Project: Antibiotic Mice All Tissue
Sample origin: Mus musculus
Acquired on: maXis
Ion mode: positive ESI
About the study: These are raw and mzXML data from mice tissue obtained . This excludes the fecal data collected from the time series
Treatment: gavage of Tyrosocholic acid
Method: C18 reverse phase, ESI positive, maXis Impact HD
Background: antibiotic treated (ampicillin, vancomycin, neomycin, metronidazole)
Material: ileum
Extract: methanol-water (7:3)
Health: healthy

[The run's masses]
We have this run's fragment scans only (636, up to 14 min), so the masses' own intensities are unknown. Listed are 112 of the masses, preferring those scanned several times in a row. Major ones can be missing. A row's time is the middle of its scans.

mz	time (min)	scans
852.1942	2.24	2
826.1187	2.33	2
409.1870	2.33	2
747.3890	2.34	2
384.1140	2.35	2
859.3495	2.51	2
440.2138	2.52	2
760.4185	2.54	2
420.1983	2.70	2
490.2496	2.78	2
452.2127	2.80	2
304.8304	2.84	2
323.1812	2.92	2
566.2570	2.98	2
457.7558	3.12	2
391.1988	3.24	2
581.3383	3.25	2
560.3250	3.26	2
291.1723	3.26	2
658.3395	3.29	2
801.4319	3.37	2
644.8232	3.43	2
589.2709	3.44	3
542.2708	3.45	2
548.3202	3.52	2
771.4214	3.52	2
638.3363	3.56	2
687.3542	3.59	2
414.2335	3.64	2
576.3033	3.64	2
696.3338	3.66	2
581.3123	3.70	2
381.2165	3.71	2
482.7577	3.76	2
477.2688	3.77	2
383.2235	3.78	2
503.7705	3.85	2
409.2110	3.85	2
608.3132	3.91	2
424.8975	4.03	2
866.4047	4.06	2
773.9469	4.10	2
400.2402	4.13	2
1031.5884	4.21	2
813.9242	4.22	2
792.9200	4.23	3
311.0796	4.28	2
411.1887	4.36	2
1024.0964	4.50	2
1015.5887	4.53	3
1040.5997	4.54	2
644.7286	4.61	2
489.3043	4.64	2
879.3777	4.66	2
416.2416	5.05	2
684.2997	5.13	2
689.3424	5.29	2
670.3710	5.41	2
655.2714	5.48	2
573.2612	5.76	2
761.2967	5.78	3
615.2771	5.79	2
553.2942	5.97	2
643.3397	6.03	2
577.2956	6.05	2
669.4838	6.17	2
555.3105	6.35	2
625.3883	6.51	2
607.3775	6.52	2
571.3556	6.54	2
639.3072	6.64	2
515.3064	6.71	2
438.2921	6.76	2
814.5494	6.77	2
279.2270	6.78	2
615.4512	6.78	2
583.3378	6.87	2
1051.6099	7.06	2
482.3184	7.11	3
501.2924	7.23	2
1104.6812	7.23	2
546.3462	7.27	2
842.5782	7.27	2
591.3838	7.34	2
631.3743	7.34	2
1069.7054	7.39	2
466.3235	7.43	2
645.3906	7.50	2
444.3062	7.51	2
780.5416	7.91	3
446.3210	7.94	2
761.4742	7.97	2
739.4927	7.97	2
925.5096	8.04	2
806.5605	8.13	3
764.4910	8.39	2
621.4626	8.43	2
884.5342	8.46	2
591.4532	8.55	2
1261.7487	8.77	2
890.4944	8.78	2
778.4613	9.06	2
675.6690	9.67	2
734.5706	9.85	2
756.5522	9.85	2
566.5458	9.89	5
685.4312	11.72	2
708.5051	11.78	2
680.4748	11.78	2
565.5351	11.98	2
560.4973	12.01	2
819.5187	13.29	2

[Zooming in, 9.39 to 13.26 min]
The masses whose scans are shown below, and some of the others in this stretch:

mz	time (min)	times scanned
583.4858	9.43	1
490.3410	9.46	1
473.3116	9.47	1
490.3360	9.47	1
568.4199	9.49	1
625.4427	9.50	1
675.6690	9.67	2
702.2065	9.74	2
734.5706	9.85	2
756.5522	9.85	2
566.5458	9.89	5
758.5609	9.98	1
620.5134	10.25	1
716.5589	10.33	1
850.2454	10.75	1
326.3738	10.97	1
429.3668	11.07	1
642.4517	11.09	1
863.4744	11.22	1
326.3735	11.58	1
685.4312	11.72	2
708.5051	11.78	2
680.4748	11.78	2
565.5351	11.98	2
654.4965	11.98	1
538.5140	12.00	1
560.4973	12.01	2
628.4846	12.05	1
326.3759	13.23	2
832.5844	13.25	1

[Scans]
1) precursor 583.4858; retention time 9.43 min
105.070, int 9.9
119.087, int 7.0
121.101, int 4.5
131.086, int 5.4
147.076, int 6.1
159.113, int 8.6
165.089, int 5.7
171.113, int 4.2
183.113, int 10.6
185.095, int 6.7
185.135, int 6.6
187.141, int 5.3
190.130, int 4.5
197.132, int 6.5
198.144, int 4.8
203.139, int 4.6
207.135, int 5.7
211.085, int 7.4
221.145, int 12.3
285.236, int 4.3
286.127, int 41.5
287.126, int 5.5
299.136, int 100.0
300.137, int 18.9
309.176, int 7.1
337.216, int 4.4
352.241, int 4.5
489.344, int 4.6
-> By mass alone: 131.086 C10H11+, 105.070 C8H9+. No formula scored well. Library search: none.

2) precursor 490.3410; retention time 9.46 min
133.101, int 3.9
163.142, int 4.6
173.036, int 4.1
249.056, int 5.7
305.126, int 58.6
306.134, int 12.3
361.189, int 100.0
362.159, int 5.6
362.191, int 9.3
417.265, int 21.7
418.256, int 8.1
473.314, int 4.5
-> Tentative composition C29H49NO3P+. Another ion of the same compound would help confirm this. Some main peaks are unassigned, so the spectrum may be mixed.

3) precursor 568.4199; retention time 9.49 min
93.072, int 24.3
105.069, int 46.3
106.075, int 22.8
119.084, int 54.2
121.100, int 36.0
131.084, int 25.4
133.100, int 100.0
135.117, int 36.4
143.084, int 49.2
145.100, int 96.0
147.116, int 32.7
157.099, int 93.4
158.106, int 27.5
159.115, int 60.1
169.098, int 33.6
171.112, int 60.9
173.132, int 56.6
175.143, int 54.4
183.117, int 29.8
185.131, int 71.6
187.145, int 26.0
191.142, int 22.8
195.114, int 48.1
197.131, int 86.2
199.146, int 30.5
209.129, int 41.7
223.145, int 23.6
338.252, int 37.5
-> By mass alone: 147.116 C11H15+, 135.117 C10H15+. No formula scored well. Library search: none.

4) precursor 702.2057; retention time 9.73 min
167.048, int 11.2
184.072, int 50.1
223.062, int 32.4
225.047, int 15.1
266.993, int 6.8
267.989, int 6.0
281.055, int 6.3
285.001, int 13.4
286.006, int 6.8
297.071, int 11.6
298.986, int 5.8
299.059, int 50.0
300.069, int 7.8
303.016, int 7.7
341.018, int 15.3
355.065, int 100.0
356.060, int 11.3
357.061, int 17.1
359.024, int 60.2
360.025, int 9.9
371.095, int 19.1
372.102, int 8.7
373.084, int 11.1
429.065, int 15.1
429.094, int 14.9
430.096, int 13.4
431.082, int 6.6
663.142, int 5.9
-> Reads as siloxane background ion. A better scan would help confirm this. Estimated probability 0.92.

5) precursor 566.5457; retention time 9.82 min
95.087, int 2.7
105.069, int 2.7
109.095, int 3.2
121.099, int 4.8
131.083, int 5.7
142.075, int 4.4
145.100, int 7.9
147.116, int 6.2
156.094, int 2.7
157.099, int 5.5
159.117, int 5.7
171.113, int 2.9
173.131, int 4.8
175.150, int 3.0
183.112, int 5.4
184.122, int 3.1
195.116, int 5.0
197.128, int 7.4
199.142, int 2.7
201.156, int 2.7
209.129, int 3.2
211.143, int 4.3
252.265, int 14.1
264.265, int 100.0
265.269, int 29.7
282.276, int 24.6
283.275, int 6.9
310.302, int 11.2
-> Composition C36H72NO3+; not identified further. A better scan would help confirm this. Some main peaks are unassigned, so the spectrum may be mixed.

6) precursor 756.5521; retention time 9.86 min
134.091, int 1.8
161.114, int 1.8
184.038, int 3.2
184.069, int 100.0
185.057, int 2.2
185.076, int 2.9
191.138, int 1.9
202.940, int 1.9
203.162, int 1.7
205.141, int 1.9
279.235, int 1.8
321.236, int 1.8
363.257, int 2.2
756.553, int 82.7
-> Composition C42H79NO8P+; not identified further. A better scan would help confirm this.

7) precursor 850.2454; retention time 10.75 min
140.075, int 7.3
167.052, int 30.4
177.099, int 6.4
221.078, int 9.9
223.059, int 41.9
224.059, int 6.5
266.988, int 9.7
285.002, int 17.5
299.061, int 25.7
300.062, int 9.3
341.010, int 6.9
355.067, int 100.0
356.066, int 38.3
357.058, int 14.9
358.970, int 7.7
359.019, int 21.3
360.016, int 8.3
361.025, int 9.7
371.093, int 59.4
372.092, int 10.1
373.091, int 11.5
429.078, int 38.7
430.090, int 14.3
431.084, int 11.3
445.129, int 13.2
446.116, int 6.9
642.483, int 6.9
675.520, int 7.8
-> Reads as siloxane background ion. A better scan would help confirm this. Estimated probability 0.93.

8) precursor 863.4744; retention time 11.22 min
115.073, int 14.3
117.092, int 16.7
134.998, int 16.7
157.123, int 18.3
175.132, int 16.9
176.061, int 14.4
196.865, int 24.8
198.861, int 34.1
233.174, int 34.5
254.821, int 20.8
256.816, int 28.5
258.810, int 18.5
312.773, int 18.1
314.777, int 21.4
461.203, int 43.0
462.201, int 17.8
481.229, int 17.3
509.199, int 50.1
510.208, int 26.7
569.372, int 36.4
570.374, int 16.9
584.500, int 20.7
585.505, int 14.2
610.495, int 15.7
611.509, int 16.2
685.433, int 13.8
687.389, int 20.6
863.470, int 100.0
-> By mass alone: 157.123 C9H17O2+, 117.092 C6H13O2+. No formula scored well. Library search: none.

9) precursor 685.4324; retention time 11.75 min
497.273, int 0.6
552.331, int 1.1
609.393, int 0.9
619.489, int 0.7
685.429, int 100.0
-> Tentative composition C42H63NaO4P+. Another ion of the same compound would help confirm this.

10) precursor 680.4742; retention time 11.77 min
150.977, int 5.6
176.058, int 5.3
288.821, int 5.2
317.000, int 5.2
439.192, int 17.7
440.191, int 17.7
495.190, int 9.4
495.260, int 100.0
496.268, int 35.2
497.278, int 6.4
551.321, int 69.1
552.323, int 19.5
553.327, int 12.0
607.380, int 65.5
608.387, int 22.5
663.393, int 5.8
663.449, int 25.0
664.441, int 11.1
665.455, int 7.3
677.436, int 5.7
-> Tentative composition C42H67NO4P+. A better scan would help confirm this.

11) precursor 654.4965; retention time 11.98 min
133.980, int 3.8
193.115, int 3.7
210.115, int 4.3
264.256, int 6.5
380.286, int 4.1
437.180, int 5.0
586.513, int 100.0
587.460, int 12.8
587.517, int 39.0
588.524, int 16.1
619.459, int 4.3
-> Reads as inorganic or metal-containing ion. Estimated probability 0.80.

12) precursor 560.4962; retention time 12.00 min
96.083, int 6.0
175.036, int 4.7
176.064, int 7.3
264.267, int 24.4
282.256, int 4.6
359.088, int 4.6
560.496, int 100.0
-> A weak lead: Cer 34:1;O2, C34H67NO3, [M+Na]+. Another ion of the same compound would help confirm this. Estimated probability 0.65.

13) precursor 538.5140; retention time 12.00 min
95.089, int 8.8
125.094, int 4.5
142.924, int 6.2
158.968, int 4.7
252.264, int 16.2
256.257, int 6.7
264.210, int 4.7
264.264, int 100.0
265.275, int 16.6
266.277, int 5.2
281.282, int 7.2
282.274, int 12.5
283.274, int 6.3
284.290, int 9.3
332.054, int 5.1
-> Elutes with scan 12, and the two masses fit one molecule, C34H67NO3, as [M+Na]+ there and [M+H]+ here. So this ion is probably C34H68NO3+.

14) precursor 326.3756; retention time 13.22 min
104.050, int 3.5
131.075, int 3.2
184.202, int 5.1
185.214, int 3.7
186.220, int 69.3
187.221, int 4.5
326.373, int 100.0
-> By mass alone: 104.050 C7H6N+. Ranked ion formulas (unconfirmed): C22H48N+ 0.48. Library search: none.

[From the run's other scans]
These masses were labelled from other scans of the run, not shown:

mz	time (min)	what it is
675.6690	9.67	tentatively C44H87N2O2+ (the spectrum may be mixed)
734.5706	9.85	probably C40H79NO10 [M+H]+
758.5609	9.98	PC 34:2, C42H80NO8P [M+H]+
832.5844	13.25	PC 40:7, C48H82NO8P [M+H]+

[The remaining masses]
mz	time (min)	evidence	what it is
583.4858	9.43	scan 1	unassigned
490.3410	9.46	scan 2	tentatively C29H49NO3P+ (the spectrum may be mixed)
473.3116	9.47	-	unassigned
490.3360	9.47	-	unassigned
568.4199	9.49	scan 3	unassigned
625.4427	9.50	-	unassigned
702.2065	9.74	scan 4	probably a siloxane background ion
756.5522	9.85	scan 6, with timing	probably C42H79NO8P+, though it may just be [M+Na]+ of the molecule that gives 734.5706 (C40H79NO10)
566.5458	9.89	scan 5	probably C36H72NO3+ (the spectrum may be mixed)
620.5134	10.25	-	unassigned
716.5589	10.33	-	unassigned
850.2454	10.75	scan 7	probably a siloxane background ion
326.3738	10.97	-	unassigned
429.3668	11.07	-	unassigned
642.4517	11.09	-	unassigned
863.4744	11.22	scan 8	unassigned
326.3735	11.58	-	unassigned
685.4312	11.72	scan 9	tentatively C42H63NaO4P+
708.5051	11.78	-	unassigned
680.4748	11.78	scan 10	tentatively C42H67NO4P+
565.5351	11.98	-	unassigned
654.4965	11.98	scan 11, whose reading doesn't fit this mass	unassigned
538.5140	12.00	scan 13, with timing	probably [M+H]+ of the molecule that gives 560.4973 (tentatively Cer 34:1;O2)
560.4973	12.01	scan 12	tentatively Cer 34:1;O2, C34H67NO3 [M+Na]+
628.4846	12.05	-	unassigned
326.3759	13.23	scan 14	unassigned

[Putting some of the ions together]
- At 12.01 min, 2 masses probably come from one molecule, tentatively Cer 34:1;O2 (C34H67NO3): 560.4973 [M+Na]+ and 538.5140 [M+H]+.